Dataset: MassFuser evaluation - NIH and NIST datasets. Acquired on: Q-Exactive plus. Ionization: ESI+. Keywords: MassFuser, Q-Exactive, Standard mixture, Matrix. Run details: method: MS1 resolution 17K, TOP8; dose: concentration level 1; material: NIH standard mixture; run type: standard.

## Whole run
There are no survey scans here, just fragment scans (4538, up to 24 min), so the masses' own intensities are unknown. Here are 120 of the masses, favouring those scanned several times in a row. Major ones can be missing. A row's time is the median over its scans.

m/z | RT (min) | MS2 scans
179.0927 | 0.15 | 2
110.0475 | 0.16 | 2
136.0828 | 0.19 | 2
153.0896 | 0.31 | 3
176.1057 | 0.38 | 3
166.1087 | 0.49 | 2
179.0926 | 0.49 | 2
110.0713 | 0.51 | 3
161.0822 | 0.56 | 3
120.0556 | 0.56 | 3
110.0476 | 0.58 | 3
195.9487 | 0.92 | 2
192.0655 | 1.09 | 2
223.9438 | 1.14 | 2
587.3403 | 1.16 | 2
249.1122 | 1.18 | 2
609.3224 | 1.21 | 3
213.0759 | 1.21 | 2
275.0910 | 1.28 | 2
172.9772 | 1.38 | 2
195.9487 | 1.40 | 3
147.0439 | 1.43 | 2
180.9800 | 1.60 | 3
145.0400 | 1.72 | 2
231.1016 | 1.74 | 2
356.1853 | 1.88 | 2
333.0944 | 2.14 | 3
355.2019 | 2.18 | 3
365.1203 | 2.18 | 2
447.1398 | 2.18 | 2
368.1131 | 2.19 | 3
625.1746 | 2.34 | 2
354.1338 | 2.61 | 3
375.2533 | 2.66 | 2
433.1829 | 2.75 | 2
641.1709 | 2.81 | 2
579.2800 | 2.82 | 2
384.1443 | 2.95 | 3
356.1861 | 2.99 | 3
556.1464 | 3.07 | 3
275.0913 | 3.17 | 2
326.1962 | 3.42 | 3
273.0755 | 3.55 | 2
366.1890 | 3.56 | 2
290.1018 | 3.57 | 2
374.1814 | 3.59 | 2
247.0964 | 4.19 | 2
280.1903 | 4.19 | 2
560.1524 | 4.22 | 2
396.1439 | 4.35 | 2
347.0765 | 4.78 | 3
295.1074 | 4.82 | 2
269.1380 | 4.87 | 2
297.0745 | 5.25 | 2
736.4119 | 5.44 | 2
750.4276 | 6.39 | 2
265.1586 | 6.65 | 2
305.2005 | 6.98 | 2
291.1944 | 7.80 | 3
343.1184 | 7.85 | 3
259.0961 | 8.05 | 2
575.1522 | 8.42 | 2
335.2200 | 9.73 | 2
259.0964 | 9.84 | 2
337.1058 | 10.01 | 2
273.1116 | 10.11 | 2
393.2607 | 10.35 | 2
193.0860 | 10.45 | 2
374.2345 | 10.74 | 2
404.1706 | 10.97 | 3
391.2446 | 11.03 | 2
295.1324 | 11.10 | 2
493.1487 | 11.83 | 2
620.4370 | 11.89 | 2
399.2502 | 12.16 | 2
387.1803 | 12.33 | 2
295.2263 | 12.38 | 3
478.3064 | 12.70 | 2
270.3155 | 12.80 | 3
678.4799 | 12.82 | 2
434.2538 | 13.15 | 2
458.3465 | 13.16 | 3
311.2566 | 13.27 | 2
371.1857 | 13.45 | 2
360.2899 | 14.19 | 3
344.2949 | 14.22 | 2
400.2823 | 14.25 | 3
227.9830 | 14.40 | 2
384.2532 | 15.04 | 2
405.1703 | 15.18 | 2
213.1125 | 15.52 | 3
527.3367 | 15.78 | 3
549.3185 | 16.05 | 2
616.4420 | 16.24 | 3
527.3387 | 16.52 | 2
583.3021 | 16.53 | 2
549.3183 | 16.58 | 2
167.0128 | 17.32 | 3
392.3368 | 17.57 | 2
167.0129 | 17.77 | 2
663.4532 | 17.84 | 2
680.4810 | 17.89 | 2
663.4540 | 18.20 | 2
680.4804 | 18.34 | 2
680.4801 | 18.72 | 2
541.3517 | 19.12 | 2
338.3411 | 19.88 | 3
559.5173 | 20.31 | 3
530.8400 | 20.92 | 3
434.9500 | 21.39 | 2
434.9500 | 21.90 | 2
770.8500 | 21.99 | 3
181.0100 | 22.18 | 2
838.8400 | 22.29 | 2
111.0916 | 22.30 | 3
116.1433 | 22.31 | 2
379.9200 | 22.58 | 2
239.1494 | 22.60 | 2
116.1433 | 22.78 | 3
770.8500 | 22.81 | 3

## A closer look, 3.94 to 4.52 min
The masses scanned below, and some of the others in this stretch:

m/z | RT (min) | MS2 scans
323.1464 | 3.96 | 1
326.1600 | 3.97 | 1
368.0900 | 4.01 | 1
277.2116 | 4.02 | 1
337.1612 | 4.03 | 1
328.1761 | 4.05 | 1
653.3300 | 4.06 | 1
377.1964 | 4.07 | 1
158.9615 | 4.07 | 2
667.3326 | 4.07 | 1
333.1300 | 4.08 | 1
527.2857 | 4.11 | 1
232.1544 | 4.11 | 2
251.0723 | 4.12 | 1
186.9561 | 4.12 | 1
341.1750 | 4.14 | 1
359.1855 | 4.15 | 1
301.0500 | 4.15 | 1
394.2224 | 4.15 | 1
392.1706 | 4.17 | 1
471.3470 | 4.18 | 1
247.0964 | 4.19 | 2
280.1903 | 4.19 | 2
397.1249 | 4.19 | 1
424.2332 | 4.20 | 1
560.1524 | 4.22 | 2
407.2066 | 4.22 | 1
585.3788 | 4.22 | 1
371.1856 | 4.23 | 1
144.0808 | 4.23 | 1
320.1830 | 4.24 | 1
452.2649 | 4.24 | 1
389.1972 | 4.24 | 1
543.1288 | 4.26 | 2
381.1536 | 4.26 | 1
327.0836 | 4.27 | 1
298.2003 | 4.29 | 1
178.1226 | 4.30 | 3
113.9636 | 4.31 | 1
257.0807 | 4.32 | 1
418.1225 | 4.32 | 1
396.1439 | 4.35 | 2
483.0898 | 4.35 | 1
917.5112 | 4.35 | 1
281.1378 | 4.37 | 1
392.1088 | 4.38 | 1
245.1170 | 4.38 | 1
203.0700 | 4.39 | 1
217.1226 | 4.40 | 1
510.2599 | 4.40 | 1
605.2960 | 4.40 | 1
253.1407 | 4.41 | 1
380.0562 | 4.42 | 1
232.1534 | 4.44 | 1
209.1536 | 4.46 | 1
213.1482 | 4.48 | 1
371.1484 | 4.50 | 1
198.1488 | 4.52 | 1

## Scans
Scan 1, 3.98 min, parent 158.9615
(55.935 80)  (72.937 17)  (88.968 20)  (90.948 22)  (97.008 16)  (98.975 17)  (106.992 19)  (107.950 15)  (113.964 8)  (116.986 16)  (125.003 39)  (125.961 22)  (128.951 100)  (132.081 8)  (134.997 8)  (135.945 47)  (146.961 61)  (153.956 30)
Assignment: Reads as salt cluster ion. Estimated probability 0.80.

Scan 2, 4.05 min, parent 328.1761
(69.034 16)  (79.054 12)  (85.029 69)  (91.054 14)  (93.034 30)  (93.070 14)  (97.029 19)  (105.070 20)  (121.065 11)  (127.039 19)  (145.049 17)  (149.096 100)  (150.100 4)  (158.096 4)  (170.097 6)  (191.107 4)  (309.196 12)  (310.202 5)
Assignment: [M+NH4]+ of C16H22O6; probably Bidenoside C, CC=CC#CC#CCCCOC1OC(CO)C(O)C(O)C1O or a near isomer. Estimated probability 0.78.
Structure candidates for C16H22O6 [M+NH4]+, most likely first: 0.23 Bidenoside C, CC=CC#CC#CCCCOC1OC(CO)C(O)C(O)C1O; 0.77 none of these
Assigned peaks: 69.034 = C4H5O+; 79.054 = C6H7+; 85.029 = C4H5O2+; 91.054 = C7H7+; 93.034 = C6H5O+; 93.070 = C7H9+; 97.029 = C5H5O2+; 105.070 = C8H9+; 121.065 = C8H9O+; 127.039 = C6H7O3+; 145.049 = C6H9O4+; 149.096 = C10H13O+; 170.097 = C12H12N+

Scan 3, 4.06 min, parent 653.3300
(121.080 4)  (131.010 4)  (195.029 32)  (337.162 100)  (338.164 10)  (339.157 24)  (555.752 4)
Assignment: Ranked ion formulas (unconfirmed): C35H50NaO10+ 0.43. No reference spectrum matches.

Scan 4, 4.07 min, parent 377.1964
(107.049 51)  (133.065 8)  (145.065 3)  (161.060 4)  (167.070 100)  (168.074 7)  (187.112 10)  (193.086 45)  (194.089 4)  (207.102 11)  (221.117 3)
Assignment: Likely Diarylcomosol III, COc1cc(CCC(O)CC(O)CCc2ccc(O)cc2)cc(OC)c1O (C21H28O6, [M+H]+). Estimated probability 0.77. Class: Diarylheptanoids.
Structure candidates for C21H28O6 [M+H]+, most likely first: 0.77 Diarylcomosol III, COc1cc(CCC(O)CC(O)CCc2ccc(O)cc2)cc(OC)c1O; 0.23 none of these
Assigned peaks: 107.049 = C7H7O+ hydroxybenzyl; 133.065 = C9H9O+; 161.060 = C10H9O2+; 167.070 = C9H11O3+; 187.112 = C13H15O+; 193.086 = C11H13O3+; 207.102 = C12H15O3+

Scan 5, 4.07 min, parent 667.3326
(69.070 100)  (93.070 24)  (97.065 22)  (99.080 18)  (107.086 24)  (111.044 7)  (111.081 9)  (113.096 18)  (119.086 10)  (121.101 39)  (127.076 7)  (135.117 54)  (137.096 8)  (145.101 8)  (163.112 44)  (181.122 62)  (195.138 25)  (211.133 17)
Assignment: Ranked ion formulas (unconfirmed): C34H51O13+ 0.76. If right, neutral C34H50O13, [M+H]+. Under C34H51O13+: assigned product ions: 211.133 C12H19O3+, 195.138 C12H19O2+, 181.122 C11H17O2+, 163.112 C11H15O+, 145.101 C11H13+, 137.096 C9H13O+, 135.117 C10H15+, 127.076 C7H11O2+, 121.101 C9H13+, 119.086 C9H11+, 113.096 C7H13O+, 111.081 C7H11O+, 111.044 C6H7O2+, 107.086 C8H11+, 99.080 C6H11O+, 97.065 C6H9O+, 93.070 C7H9+, 69.070 C5H9+. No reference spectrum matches.

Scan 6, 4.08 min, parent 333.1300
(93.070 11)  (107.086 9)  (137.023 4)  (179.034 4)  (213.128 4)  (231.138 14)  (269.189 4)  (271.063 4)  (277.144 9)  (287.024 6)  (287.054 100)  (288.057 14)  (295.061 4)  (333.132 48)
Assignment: Composition C16H22NaO6+; not identified further. Another ion of the same compound would help confirm this.

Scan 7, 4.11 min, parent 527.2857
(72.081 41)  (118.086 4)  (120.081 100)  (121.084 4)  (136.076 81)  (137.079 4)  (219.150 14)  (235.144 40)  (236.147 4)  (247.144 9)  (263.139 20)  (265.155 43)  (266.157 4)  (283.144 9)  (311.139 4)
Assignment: Tentatively Val-Phe-Val-Tyr, CC(C)C(N)C(=O)NC(Cc1ccccc1)C(=O)NC(C(=O)NC(Cc1ccc(O)cc1)C(=O)O)C(C)C or a related isomer (C28H38N4O6, [M+H]+). Estimated probability 0.52.
Assigned peaks: 72.081 = C4H10N+; 120.081 = C8H10N+; 136.076 = C8H10NO+; 219.150 = C13H19N2O+; 235.144 = C13H19N2O2+; 247.144 = C14H19N2O2+; 263.139 = C14H19N2O3+; 265.155 = C14H21N2O3+; 283.144 = C17H19N2O2+

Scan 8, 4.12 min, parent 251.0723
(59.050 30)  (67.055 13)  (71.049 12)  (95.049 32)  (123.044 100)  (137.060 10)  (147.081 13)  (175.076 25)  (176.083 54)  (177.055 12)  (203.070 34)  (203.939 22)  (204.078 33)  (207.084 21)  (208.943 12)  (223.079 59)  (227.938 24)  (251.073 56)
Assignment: Neutral losses: CH4S to 203.070. Fragments with one fitting formula: 123.044 C7H7O2+, 95.049 C6H7O+, 71.049 C4H7O+, 67.055 C5H7+, 59.050 C3H7O+. Formula: undetermined. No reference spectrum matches.

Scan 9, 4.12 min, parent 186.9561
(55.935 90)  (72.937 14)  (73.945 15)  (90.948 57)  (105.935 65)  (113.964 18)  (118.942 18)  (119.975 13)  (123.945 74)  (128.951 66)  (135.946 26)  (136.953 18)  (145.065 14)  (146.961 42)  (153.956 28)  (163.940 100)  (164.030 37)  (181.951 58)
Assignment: Reads as inorganic or metal-containing ion. Estimated probability 0.80.

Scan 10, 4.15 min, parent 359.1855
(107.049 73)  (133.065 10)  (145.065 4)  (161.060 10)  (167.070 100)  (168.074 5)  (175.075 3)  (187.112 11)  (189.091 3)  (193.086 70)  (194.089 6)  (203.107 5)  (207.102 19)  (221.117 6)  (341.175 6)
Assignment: Appears at about the same time as scan 4, and the two masses fit one molecule, C21H28O6, as [M+H]+ there and [M+H-H2O]+ here. Tentatively Diarylcomosol III, COc1cc(CCC(O)CC(O)CCc2ccc(O)cc2)cc(OC)c1O (C21H28O6, [M+H-H2O]+). Estimated probability 0.68. Class: Diarylheptanoids.
Structure candidates for C21H28O6 [M+H-H2O]+, most likely first: 0.68 Diarylcomosol III, COc1cc(CCC(O)CC(O)CCc2ccc(O)cc2)cc(OC)c1O; 0.32 none of these
Assigned peaks: 107.049 = C7H7O+; 133.065 = C9H9O+; 145.065 = C10H9O+; 161.060 = C10H9O2+; 167.070 = C9H11O3+; 187.112 = C13H15O+; 193.086 = C11H13O3+; 203.107 = C13H15O2+; 207.102 = C12H15O3+; 221.117 = C13H17O3+; 341.175 = C21H25O4+ (H2O lost)

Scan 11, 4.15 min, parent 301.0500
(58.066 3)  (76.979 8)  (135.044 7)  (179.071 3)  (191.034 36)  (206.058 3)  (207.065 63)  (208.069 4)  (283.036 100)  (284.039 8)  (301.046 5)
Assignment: Reads as metal adduct ion. Estimated probability 0.51.

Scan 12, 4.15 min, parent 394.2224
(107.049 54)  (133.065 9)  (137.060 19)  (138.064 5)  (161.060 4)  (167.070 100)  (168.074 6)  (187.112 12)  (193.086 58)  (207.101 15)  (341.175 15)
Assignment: Tentatively Diarylcomosol III, COc1cc(CCC(O)CC(O)CCc2ccc(O)cc2)cc(OC)c1O (C21H28O6, [M+NH4]+). Estimated probability 0.65. Class: Diarylheptanoids.
Structure candidates for C21H28O6 [M+NH4]+, most likely first: 0.65 Diarylcomosol III, COc1cc(CCC(O)CC(O)CCc2ccc(O)cc2)cc(OC)c1O; 0.35 none of these
Assigned peaks: 107.049 = C7H7O+; 133.065 = C9H9O+; 137.060 = C8H9O2+; 161.060 = C10H9O2+; 167.070 = C9H11O3+; 187.112 = C13H15O+; 193.086 = C11H13O3+; 207.101 = C12H15O3+; 341.175 = C21H25O4+ (2 H2O + NH3 lost)

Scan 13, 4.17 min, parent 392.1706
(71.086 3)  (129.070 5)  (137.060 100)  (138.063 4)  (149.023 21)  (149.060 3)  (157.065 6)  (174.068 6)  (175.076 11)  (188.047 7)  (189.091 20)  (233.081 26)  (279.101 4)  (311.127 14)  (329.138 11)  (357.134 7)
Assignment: C20H22O7, [M+NH4]+: Nortrachelogenin or an isomer (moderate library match). COc1cc(CC2COC(=O)C2(O)Cc2ccc(O)c(OC)c2)ccc1O. Belongs to Lignans, neolignans and related compounds > Furanoid lignans.
Assigned peaks: 129.070 = C10H9+; 137.060 = C8H9O2+; 149.060 = C9H9O2+; 157.065 = C11H9O+; 175.076 = C11H11O2+; 189.091 = C12H13O2+; 233.081 = C13H13O4+; 279.101 = C18H15O3+; 311.127 = C19H19O4+; 329.138 = C19H21O5+ (CH5NO2 lost); 357.134 = C20H21O6+ (H2O + NH3 lost)

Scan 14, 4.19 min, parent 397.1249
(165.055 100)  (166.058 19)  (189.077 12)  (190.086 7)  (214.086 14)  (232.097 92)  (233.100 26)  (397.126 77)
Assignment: Appears at about the same time as scan 13, and together they fit one molecule, C20H22O7, as [M+NH4]+ there and [M+Na]+ here. That would make the ion C20H22NaO7+.

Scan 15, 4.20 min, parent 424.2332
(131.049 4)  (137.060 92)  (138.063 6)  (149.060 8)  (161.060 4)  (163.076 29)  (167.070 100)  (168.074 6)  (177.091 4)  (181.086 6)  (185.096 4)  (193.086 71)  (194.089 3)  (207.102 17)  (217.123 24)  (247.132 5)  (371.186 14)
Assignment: Likely COc1cc(CCC(O)CC(O)CCc2cc(OC)c(O)c(OC)c2)ccc1O (C22H30O7, [M+NH4]+). Estimated probability 0.73. Class: Diarylheptanoids.
Structure candidates for C22H30O7 [M+NH4]+, most likely first: 0.73 COc1cc(CCC(O)CC(O)CCc2cc(OC)c(O)c(OC)c2)ccc1O; 0.27 none of these
Assigned peaks: 131.049 = C9H7O+; 137.060 = C8H9O2+; 149.060 = C9H9O2+; 163.076 = C10H11O2+; 167.070 = C9H11O3+; 181.086 = C10H13O3+; 193.086 = C11H13O3+; 207.102 = C12H15O3+; 217.123 = C14H17O2+; 247.132 = C15H19O3+; 371.186 = C22H27O5+ (2 H2O + NH3 lost)

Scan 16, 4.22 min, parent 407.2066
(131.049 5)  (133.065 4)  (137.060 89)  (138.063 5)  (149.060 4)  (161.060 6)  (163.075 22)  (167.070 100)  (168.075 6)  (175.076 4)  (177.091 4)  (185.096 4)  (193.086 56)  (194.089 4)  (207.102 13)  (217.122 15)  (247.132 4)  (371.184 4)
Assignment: Appears at about the same time as scan 15, and together they fit one molecule, C22H30O7, as [M+NH4]+ there and [M+H]+ here. Tentatively COc1cc(CCC(O)CC(O)CCc2cc(OC)c(O)c(OC)c2)ccc1O (C22H30O7, [M+H]+). Estimated probability 0.66.
Structure candidates for C22H30O7 [M+H]+, most likely first: 0.66 COc1cc(CCC(O)CC(O)CCc2cc(OC)c(O)c(OC)c2)ccc1O; 0.34 none of these
Assigned peaks: 131.049 = C9H7O+; 137.060 = C8H9O2+; 161.060 = C10H9O2+; 163.075 = C10H11O2+; 167.070 = C9H11O3+; 177.091 = C11H13O2+; 185.096 = C13H13O+; 193.086 = C11H13O3+; 207.102 = C12H15O3+; 217.122 = C14H17O2+

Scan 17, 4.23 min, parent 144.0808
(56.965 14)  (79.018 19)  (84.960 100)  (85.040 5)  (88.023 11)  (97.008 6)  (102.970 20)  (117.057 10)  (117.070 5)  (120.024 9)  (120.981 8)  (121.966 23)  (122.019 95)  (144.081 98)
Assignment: Best ion formula, uncertain: C10H10N+. The call may need more than this one scan. Much of the strong signal is not assigned to this ion.

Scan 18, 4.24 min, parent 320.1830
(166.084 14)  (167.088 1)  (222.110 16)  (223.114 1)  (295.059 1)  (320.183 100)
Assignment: C16H27NNaO4+; most likely C16H27NO4 as [M+Na]+. No structure assigned. Estimated probability 0.75.
Assigned peaks: 166.084 = C7H13NNaO2+; 222.110 = C10H17NNaO3+ (C6H10O lost); 320.183 = C16H27NNaO4+ precursor

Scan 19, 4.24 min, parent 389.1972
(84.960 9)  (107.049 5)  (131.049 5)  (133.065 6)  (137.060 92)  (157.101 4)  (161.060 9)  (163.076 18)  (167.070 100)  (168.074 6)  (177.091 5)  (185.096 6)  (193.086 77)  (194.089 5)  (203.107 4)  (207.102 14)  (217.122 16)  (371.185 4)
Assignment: Appears at about the same time as scan 15, and together they fit one molecule, C22H30O7, as [M+NH4]+ there and [M+H-H2O]+ here. That would make the ion C22H29O6+.
Assigned peaks: 107.049 = C7H7O+; 131.049 = C9H7O+; 133.065 = C9H9O+; 137.060 = C8H9O2+; 157.101 = C12H13+; 161.060 = C10H9O2+; 163.076 = C10H11O2+; 167.070 = C9H11O3+; 177.091 = C11H13O2+; 185.096 = C13H13O+; 193.086 = C11H13O3+; 203.107 = C13H15O2+; 207.102 = C12H15O3+; 217.122 = C14H17O2+; 371.185 = C22H27O5+ (H2O lost)

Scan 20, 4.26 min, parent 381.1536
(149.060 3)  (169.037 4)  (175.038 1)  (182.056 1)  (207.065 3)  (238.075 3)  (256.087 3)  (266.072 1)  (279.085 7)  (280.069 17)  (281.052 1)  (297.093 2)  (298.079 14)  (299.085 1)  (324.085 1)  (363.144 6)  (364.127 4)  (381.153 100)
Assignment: Tentatively aurantiomide B, CC(C)CC1(O)N=C(O)C(CCC(N)=O)n2c1nc1ccccc1c2=O (C18H22N4O4, [M+Na]+). Estimated probability 0.67.
Structure candidates for C18H22N4O4 [M+Na]+, most likely first: 0.67 aurantiomide B, CC(C)CC1(O)N=C(O)C(CCC(N)=O)n2c1nc1ccccc1c2=O; 0.33 none of these
Assigned peaks: 149.060 = C9H9O2+; 169.037 = C8H6N2NaO+; 175.038 = C10H7O3+; 182.056 = C7H8N3O3+; 256.087 = C17H10N3+; 279.085 = C13H12N4NaO2+; 280.069 = C13H11N3NaO3+; 281.052 = C13H10N2NaO4+; 298.079 = C13H13N3NaO4+ (C5H9N lost); 363.144 = C18H20N4NaO3+ (H2O lost); 364.127 = C18H19N3NaO4+ (NH3 lost); 381.153 = C18H22N4NaO4+ precursor

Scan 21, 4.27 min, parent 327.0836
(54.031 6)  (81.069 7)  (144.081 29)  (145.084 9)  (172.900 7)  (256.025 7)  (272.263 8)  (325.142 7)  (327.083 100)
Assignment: Fragments with one fitting formula: 144.081 C10H10N+, 81.069 C6H9+. Formula: undetermined. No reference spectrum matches.

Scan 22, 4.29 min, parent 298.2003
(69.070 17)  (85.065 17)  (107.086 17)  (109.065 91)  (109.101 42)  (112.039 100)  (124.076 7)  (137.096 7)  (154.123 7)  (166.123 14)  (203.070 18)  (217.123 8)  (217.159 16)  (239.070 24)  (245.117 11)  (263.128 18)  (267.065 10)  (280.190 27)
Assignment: Appears at about the same time as scan 18, and together they fit one molecule, C16H27NO4, as [M+Na]+ there and [M+H]+ here. Without that clue: Neutral losses: H2O to 280.190. Ranked ion formulas (unconfirmed): C16H28NO4+ 0.89. If right, neutral C16H27NO4, [M+H]+. Under C16H28NO4+: fragment formulas: 280.190 C16H26NO3+, 217.159 C15H21O+, 217.123 C14H17O2+, 166.123 C10H16NO+, 154.123 C9H16NO+, 137.096 C9H13O+, 124.076 C7H10NO+, 112.039 C5H6NO2+, 109.101 C8H13+, 109.065 C7H9O+, 107.086 C8H11+, 85.065 C5H9O+, 69.070 C5H9+. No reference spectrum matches.

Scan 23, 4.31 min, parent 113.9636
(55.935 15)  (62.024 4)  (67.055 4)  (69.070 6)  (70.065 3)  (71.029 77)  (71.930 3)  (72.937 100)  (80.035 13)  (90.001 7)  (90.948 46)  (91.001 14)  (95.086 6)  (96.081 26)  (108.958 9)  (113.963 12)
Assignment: Likely iron adduct ion: FeC2H4NO+. Estimated probability 0.97.

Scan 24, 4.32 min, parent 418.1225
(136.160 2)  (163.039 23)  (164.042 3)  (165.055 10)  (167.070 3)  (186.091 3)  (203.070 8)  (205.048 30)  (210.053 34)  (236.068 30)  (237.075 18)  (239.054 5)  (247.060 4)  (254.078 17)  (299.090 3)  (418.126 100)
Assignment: Ranked ion formulas (unconfirmed): C14H25KN3O9+ 0.08. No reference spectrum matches.

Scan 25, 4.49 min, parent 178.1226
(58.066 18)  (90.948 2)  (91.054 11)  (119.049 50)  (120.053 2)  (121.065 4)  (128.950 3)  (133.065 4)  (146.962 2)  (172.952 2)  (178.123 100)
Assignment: Composition C11H16NO+; not identified further. Estimated probability 1.00.
Structure candidates for C11H16NO [M]+, most likely first: 0.34 (3-formylphenyl)methyl-trimethylazanium, C[N+](C)(C)Cc1cccc(C=O)c1; 0.27 (2-formylphenyl)methyl-trimethylazanium, C[N+](C)(C)Cc1ccccc1C=O; 0.16 trimethyl(phenacyl)azanium, C[N+](C)(C)CC(=O)c1ccccc1; 0.04 (4-formylphenyl)methyl-trimethylazanium, C[N+](C)(C)Cc1ccc(C=O)cc1; 0.19 none of these
Assigned peaks: 58.066 = C3H8N+; 91.054 = C7H7+ (C4H9NO lost); 119.049 = C8H7O+ (C3H9N lost); 121.065 = C8H9O+ (C3H7N lost); 133.065 = C9H9O+ (C2H7N lost); 178.123 = C11H16NO+ precursor

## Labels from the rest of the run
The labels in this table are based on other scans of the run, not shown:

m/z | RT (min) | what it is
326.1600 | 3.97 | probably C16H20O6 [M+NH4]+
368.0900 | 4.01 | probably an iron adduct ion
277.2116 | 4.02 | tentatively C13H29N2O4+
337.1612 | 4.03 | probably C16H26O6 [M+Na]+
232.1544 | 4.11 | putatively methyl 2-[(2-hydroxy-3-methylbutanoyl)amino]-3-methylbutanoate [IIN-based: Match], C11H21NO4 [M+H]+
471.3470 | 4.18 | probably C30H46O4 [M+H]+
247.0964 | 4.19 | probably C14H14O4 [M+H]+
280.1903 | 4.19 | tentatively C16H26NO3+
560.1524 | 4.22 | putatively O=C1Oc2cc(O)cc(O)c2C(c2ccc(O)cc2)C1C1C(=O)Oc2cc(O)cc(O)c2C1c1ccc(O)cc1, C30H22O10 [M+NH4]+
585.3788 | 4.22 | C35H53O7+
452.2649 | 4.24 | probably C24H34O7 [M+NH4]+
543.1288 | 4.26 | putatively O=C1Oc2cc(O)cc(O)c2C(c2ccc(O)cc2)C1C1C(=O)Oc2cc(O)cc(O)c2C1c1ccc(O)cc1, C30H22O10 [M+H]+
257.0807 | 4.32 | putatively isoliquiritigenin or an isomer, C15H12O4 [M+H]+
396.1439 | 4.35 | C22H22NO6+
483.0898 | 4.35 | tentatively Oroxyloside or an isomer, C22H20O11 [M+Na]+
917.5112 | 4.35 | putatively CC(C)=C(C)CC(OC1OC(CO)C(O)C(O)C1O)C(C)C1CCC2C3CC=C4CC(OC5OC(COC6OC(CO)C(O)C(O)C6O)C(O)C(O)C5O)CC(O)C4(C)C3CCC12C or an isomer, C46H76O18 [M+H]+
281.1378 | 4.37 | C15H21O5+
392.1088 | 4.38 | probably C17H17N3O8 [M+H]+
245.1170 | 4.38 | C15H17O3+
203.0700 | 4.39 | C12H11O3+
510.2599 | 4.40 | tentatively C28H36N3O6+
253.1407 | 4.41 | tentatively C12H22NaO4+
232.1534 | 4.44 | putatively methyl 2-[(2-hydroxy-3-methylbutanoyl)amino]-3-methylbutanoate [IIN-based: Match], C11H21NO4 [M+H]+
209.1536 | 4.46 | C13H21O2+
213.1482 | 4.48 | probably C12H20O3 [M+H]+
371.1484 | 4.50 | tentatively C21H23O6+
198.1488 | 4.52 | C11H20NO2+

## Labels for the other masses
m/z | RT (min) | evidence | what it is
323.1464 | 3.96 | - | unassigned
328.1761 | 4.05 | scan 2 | likely Bidenoside C or an isomer, C16H22O6 [M+NH4]+
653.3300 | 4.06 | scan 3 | unassigned
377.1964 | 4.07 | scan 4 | likely Diarylcomosol III, C21H28O6 [M+H]+
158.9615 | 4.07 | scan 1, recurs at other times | probably a salt cluster ion (perhaps background, or a peak's tail)
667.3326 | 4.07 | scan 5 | unassigned
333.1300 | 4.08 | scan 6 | probably C16H22NaO6+
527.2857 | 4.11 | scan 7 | tentatively Val-Phe-Val-Tyr or an isomer, C28H38N4O6 [M+H]+
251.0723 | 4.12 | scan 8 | unassigned
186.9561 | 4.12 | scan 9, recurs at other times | probably an inorganic or metal-containing ion (perhaps background, or a peak's tail)
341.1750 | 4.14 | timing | probably [M+H-2H2O]+ of the molecule that gives 377.1964 (likely Diarylcomosol III)
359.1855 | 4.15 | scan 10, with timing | probably [M+H-H2O]+ of the molecule that gives 377.1964 (likely Diarylcomosol III)
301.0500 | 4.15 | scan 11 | probably a metal adduct ion
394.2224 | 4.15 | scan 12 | tentatively Diarylcomosol III, C21H28O6 [M+NH4]+
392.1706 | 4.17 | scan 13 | tentatively Nortrachelogenin or an isomer, C20H22O7 [M+NH4]+
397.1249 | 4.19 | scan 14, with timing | probably [M+Na]+ of the molecule that gives 392.1706 (tentatively Nortrachelogenin or an isomer)
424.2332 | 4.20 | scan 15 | likely COc1cc(CCC(O)CC(O)CCc2cc(OC)c(O)c(OC)c2)ccc1O, C22H30O7 [M+NH4]+
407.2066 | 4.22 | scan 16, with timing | probably [M+H]+ of the molecule that gives 424.2332 (C22H30O7)
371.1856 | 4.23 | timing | probably [M+H-2H2O]+ of the molecule that gives 424.2332 (C22H30O7)
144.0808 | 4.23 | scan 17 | tentatively C10H10N+ (the spectrum may be mixed)
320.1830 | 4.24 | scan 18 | probably C16H27NO4 [M+Na]+
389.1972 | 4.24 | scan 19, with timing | probably [M+H-H2O]+ of the molecule that gives 424.2332 (C22H30O7)
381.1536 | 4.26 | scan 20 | tentatively aurantiomide B, C18H22N4O4 [M+Na]+
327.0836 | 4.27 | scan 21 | unassigned
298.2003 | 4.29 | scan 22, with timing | probably [M+H]+ of the molecule that gives 320.1830 (C16H27NO4)
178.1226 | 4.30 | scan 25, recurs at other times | C11H16NO+ (perhaps background, or a peak's tail)
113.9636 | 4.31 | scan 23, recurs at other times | probably an iron adduct ion (perhaps background, or a peak's tail)
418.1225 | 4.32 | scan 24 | unassigned
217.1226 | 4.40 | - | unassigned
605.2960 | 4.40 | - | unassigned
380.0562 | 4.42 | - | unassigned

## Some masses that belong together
- At 4.07 min, 3 masses probably come from one molecule, likely Diarylcomosol III (C21H28O6): 377.1964 [M+H]+, 359.1855 [M+H-H2O]+ and 341.1750 [M+H-2H2O]+.
- At 4.17 min, 2 masses probably come from one molecule, tentatively Nortrachelogenin or an isomer (C20H22O7): 392.1706 [M+NH4]+ and 397.1249 [M+Na]+.
- At 4.20 min, 4 masses probably come from one molecule, likely COc1cc(CCC(O)CC(O)CCc2cc(OC)c(O)c(OC)c2)ccc1O (C22H30O7): 424.2332 [M+NH4]+, 407.2066 [M+H]+, 389.1972 [M+H-H2O]+ and 371.1856 [M+H-2H2O]+.
- At 4.24 min, 2 masses probably come from one molecule, C16H27NO4: 320.1830 [M+Na]+ and 298.2003 [M+H]+.